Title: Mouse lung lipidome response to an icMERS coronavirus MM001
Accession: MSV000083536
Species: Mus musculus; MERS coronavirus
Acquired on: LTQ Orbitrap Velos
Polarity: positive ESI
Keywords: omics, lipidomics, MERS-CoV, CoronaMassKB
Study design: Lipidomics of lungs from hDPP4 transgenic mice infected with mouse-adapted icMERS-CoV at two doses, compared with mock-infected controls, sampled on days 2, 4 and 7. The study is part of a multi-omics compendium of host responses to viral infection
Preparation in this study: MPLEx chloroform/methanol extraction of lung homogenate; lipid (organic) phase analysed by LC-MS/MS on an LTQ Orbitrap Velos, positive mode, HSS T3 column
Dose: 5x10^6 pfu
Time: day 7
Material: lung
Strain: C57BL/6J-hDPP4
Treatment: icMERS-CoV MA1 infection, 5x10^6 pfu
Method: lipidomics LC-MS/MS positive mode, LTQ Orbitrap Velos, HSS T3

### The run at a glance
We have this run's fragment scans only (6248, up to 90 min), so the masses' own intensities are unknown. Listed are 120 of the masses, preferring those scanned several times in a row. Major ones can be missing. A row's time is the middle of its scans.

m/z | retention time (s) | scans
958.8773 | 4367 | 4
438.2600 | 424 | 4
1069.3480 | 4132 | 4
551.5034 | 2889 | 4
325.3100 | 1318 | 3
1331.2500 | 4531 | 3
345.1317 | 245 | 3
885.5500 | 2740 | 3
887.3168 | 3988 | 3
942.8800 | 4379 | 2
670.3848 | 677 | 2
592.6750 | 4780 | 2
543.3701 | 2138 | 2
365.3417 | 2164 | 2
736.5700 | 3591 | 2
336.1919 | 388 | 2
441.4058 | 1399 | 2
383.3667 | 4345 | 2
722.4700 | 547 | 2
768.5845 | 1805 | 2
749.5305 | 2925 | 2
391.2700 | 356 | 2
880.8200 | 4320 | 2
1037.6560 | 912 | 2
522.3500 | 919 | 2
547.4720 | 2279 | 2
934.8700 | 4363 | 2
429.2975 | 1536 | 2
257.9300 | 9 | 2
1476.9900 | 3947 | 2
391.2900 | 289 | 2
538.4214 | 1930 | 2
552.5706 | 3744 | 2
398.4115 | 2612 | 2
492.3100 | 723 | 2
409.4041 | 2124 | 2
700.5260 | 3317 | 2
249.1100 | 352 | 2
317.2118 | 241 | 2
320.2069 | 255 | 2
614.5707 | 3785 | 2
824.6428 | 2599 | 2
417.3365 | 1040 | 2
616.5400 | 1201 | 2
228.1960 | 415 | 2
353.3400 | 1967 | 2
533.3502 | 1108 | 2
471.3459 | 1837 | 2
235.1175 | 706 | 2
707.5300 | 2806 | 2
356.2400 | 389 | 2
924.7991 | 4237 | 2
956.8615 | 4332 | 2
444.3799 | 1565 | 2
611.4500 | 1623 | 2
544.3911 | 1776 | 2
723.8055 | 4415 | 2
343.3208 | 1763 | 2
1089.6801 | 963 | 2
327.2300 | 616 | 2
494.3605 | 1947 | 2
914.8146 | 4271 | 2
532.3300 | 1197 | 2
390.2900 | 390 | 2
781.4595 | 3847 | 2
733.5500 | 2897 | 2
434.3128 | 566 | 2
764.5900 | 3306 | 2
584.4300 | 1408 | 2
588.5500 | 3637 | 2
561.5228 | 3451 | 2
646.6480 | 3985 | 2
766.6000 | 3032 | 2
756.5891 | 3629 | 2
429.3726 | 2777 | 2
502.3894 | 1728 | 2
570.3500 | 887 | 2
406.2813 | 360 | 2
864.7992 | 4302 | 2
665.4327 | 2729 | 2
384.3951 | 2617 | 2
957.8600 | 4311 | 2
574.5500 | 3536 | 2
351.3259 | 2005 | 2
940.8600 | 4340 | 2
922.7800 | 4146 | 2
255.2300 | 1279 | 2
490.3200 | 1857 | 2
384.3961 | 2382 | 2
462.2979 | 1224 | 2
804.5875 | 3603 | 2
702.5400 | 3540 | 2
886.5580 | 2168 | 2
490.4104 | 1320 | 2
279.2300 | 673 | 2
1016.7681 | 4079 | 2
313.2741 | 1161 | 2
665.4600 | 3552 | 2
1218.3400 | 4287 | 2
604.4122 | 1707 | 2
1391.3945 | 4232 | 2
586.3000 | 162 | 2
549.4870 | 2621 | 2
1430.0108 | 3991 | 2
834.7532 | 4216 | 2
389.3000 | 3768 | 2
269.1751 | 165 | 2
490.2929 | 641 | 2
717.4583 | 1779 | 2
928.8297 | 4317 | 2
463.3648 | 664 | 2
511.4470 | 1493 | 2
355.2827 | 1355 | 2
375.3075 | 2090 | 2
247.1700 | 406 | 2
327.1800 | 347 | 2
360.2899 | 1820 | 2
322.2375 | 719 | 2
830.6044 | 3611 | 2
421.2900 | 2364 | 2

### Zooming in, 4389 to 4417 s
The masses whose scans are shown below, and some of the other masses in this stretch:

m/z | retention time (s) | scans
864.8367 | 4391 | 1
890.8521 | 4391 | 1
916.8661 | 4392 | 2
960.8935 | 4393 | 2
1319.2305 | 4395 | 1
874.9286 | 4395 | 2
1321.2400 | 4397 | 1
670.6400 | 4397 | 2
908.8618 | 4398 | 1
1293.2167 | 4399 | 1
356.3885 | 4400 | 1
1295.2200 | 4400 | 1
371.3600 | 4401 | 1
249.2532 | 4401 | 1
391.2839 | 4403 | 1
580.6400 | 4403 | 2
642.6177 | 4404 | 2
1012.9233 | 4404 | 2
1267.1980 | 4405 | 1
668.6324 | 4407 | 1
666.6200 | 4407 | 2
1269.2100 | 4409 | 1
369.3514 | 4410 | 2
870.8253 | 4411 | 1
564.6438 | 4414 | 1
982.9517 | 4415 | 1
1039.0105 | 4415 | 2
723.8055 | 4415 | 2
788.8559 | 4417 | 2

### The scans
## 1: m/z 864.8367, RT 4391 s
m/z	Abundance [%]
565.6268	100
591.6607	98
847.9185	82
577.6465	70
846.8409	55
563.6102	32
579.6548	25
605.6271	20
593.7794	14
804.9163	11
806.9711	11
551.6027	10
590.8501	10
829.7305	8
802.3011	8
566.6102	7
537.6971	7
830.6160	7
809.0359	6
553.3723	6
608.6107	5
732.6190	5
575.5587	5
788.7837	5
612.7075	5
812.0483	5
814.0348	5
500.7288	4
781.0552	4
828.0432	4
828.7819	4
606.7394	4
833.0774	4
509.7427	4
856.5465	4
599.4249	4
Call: Tentative composition C55H110NO5+.

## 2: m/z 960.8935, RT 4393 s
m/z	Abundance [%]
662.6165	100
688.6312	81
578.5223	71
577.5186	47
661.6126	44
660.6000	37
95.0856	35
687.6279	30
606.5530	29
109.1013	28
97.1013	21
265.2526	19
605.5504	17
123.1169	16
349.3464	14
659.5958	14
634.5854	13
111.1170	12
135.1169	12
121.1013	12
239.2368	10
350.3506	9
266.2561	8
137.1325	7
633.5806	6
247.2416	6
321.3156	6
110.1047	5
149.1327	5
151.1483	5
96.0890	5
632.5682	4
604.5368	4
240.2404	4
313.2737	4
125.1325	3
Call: Lipid: TG 58:2 (C61H114O6, [M+NH4]+). Sum composition; the individual chains are not resolved.
Peaks:
- m/z 95.0856 C7H11+
- m/z 97.1013 C7H13+
- m/z 109.1013 C8H13+
- m/z 111.1170 C8H15+
- m/z 121.1013 C9H13+
- m/z 123.1169 C9H15+
- m/z 135.1169 C10H15+
- m/z 137.1325 C10H17+
- m/z 149.1327 C11H17+
- m/z 151.1483 C11H19+
- m/z 239.2368 C16H31O+
- m/z 247.2416 C18H31+
- m/z 265.2526 C18H33O+
- m/z 321.3156 C22H41O+
- m/z 349.3464 C24H45O+
- m/z 577.5186 C37H69O4+
- m/z 605.5504 C39H73O4+
- m/z 633.5806 C41H77O4+
- m/z 659.5958 C43H79O4+
- m/z 661.6126 C43H81O4+
- m/z 687.6279 C45H83O4+

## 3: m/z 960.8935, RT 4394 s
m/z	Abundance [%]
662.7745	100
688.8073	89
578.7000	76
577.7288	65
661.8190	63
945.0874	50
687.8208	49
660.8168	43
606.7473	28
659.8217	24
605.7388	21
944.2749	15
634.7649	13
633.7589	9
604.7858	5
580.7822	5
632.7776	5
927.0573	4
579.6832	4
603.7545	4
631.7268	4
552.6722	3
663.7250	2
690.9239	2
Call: Tentative composition C61H118NO6+.

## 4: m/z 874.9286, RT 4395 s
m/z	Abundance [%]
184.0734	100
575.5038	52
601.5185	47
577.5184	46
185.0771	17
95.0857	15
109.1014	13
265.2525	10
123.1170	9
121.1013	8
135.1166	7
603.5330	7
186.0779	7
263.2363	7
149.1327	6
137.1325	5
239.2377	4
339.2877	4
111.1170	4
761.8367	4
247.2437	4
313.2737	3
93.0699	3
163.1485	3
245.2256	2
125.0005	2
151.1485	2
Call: By mass alone: 149.1327 C11H17+, 135.1166 C10H15+, 123.1170 C9H15+, 121.1013 C9H13+, 109.1014 C8H13+, 95.0857 C7H11+. No formula scored well. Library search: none.

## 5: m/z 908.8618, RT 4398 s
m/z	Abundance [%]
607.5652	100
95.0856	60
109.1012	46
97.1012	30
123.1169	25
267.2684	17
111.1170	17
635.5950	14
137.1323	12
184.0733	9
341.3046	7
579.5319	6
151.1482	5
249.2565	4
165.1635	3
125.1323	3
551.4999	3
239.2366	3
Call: triacylglycerol; TG 54:0; C57H110O6; [M+NH4]+. Sum composition; the individual chains are not resolved.
Peaks:
- m/z 95.0856 C7H11+
- m/z 97.1012 C7H13+
- m/z 109.1012 C8H13+
- m/z 111.1170 C8H15+
- m/z 123.1169 C9H15+
- m/z 137.1323 C10H17+
- m/z 151.1482 C11H19+
- m/z 267.2684 C18H35O+
- m/z 341.3046 C21H41O3+
- m/z 579.5319 C37H71O4+
- m/z 607.5652 C39H75O4+
- m/z 635.5950 C41H79O4+

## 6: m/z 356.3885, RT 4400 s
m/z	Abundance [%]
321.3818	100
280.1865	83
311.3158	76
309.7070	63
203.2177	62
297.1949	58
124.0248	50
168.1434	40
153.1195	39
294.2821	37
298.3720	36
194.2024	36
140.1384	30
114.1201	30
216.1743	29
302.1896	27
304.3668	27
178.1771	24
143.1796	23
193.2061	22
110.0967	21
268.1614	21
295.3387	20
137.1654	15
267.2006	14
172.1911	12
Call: Tentative composition C23H50NO+. Some main peaks are unassigned, so the spectrum may be mixed.

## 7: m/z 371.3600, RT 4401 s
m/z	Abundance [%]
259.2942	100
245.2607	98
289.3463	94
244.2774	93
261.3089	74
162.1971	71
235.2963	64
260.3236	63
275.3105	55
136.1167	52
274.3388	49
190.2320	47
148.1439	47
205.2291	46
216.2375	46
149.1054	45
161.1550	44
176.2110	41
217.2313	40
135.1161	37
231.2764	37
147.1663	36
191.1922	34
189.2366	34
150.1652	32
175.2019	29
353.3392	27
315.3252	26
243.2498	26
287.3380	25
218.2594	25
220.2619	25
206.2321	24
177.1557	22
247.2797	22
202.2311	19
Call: By mass alone: 161.1550 C9H21O2+, 148.1439 C6H18N3O+. No formula scored well. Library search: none.

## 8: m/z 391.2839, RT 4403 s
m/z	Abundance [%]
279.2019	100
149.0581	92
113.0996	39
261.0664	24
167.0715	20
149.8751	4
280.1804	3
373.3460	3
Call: Tentative composition C24H39O4+. Some main peaks are unassigned, so the spectrum may be mixed.

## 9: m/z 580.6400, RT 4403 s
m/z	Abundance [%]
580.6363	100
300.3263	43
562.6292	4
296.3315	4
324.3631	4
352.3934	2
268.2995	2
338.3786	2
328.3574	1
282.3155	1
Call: C39H82NO+; most likely C39H81NO as [M+H]+. No structure assigned. Confidence 0.74. Likely class: Organonitrogen compounds.
Peaks:
- m/z 268.2995 C18H38N+
- m/z 296.3315 C20H42N+
- m/z 300.3263 C19H42NO+
- m/z 324.3631 C22H46N+
- m/z 352.3934 C24H50N+
- m/z 562.6292 C39H80N+ loss of H2O
- m/z 580.6363 precursor

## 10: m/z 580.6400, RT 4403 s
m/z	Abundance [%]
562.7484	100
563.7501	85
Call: Composition C39H82NO+; not identified further. A better scan would help confirm this.

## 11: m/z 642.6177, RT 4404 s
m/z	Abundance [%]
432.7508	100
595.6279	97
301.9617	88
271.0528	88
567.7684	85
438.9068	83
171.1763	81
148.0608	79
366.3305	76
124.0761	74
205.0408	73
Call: Tentative composition C43H80NO2+.

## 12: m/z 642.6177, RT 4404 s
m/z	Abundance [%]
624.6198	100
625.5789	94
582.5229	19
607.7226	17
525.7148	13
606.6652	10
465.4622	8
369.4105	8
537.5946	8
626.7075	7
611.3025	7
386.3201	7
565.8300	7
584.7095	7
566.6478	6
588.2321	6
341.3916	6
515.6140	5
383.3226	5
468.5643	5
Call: Tentative composition C43H80NO2+. A better scan would help confirm this.

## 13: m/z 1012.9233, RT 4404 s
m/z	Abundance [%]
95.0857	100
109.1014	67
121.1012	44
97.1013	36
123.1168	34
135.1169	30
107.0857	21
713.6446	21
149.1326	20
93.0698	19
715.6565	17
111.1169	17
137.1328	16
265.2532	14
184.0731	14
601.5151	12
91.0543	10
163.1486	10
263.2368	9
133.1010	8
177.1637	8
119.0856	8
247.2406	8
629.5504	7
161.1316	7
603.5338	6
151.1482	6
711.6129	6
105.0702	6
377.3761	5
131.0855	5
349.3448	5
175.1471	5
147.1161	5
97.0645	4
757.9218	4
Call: triacylglycerol; TG 62:4; C65H118O6; [M+NH4]+.
Peaks:
- m/z 91.0543 C7H7+
- m/z 93.0698 C7H9+
- m/z 95.0857 C7H11+
- m/z 97.0645 C6H9O+
- m/z 97.1013 C7H13+
- m/z 105.0702 C8H9+
- m/z 107.0857 C8H11+
- m/z 109.1014 C8H13+
- m/z 111.1169 C8H15+
- m/z 119.0856 C9H11+
- m/z 121.1012 C9H13+
- m/z 123.1168 C9H15+
- m/z 131.0855 C10H11+
- m/z 133.1010 C10H13+
- m/z 135.1169 C10H15+
- m/z 137.1328 C10H17+
- m/z 147.1161 C11H15+
- m/z 149.1326 C11H17+
- m/z 151.1482 C11H19+
- m/z 161.1316 C12H17+
- m/z 163.1486 C12H19+
- m/z 175.1471 C13H19+
- m/z 177.1637 C13H21+
- m/z 247.2406 C18H31+
- m/z 263.2368 C18H31O+
- m/z 265.2532 C18H33O+
- m/z 349.3448 C24H45O+
- m/z 377.3761 C26H49O+
- m/z 601.5151 C39H69O4+
- m/z 603.5338 C39H71O4+
- m/z 629.5504 C41H73O4+
- m/z 713.6446 C47H85O4+
- m/z 715.6565 C47H87O4+

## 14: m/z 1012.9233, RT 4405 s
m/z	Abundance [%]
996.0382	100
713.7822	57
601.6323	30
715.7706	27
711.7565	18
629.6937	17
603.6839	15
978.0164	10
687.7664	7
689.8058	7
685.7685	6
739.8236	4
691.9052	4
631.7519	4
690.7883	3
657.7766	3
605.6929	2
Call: Tentative composition C65H122NO6+. Confidence 0.74.
Peaks:
- m/z 601.6323 C42H81O+
- m/z 603.6839 C43H87+
- m/z 629.6937 C45H89+
- m/z 715.7706 C50H99O+

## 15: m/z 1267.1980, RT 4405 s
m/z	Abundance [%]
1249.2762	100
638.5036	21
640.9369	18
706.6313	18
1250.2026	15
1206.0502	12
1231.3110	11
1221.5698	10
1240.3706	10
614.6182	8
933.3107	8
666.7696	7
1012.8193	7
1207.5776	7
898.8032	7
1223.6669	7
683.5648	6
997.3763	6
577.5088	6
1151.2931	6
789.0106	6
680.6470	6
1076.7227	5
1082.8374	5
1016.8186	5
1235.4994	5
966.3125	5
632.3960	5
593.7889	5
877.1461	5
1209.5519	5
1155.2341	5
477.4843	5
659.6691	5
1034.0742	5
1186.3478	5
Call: Tentative composition C86H156NO4+. Another ion of the same compound would help confirm this.

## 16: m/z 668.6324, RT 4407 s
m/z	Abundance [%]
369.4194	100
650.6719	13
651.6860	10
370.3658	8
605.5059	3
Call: Tentative composition C45H82NO2+. A better scan would help confirm this.

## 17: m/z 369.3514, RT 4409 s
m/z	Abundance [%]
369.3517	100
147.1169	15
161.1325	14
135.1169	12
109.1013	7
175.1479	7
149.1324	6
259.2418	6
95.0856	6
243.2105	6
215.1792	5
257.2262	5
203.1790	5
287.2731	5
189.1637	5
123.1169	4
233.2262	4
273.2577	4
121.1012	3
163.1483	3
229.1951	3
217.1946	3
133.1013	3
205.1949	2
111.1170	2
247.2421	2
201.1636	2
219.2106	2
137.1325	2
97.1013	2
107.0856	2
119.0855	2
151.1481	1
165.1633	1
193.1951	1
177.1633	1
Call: Composition C27H45+; not identified further. Confidence 1.00. Likely class: Steroids and steroid derivatives.
Peaks:
- m/z 95.0856 C7H11+
- m/z 97.1013 C7H13+
- m/z 107.0856 C8H11+
- m/z 109.1013 C8H13+
- m/z 111.1170 C8H15+
- m/z 119.0855 C9H11+
- m/z 121.1012 C9H13+
- m/z 123.1169 C9H15+
- m/z 133.1013 C10H13+
- m/z 135.1169 C10H15+
- m/z 137.1325 C10H17+
- m/z 147.1169 C11H15+
- m/z 149.1324 C11H17+
- m/z 151.1481 C11H19+
- m/z 161.1325 C12H17+
- m/z 163.1483 C12H19+
- m/z 165.1633 C12H21+
- m/z 175.1479 C13H19+
- m/z 177.1633 C13H21+
- m/z 189.1637 C14H21+
- m/z 193.1951 C14H25+
- m/z 201.1636 C15H21+
- m/z 203.1790 C15H23+
- m/z 205.1949 C15H25+
- m/z 215.1792 C16H23+
- m/z 217.1946 C16H25+
- m/z 219.2106 C16H27+
- m/z 229.1951 C17H25+
- m/z 233.2262 C17H29+
- m/z 243.2105 C18H27+
- m/z 247.2421 C18H31+
- m/z 257.2262 C19H29+
- m/z 259.2418 C19H31+
- m/z 273.2577 C20H33+ loss of C7H12
- m/z 287.2731 C21H35+ loss of C6H10
- m/z 369.3517 precursor

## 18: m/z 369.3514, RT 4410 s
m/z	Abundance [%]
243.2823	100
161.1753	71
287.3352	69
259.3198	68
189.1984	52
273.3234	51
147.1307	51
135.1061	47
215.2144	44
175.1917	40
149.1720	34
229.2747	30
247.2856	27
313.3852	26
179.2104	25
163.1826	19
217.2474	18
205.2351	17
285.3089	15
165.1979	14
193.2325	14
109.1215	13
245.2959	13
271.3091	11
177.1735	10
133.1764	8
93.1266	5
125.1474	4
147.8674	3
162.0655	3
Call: Composition C27H45+; not identified further. A better scan would help confirm this. Some main peaks are unassigned, so the spectrum may be mixed.

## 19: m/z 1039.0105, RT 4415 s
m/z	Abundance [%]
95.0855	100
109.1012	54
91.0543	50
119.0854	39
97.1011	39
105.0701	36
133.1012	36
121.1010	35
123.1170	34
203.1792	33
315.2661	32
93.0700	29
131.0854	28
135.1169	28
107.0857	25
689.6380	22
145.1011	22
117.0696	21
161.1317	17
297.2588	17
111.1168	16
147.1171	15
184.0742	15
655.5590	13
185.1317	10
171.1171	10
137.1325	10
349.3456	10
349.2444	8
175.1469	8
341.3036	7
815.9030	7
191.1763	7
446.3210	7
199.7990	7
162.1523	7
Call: By mass alone: 171.1171 C13H15+, 147.1171 C11H15+, 145.1011 C11H13+, 137.1325 C10H17+, 135.1169 C10H15+, 133.1012 C10H13+, 131.0854 C10H11+, 123.1170 C9H15+, 121.1010 C9H13+, 119.0854 C9H11+, 117.0696 C9H9+, 111.1168 C8H15+, 109.1012 C8H13+, 107.0857 C8H11+, 105.0701 C8H9+, 97.1011 C7H13+, 95.0855 C7H11+, 93.0700 C7H9+, 91.0543 C7H7+. No formula scored well. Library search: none.

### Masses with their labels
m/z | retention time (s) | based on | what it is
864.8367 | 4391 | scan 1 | tentatively C55H110NO5+
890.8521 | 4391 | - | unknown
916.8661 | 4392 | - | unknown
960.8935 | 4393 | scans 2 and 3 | TG 58:2, C61H114O6 [M+NH4]+
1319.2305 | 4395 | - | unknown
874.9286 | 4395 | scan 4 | unknown
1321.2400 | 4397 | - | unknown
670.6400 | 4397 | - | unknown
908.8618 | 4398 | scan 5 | TG 54:0, C57H110O6 [M+NH4]+
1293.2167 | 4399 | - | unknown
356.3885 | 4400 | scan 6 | tentatively C23H50NO+ (the spectrum may be mixed)
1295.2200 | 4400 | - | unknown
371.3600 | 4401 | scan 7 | unknown
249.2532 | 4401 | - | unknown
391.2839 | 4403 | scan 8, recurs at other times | tentatively C24H39O4+ (the spectrum may be mixed) (perhaps background, or a peak's tail)
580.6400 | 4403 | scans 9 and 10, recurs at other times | probably C39H81NO [M+H]+ (perhaps background, or a peak's tail)
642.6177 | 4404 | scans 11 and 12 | tentatively C43H80NO2+
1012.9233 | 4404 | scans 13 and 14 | TG 62:4, C65H118O6 [M+NH4]+
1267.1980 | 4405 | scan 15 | tentatively C86H156NO4+
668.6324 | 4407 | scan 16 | tentatively C45H82NO2+
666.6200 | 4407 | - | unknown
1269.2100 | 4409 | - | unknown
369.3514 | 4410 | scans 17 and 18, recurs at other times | C27H45+ (perhaps background, or a peak's tail)
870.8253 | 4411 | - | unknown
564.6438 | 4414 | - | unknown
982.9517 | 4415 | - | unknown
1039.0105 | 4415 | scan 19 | unknown
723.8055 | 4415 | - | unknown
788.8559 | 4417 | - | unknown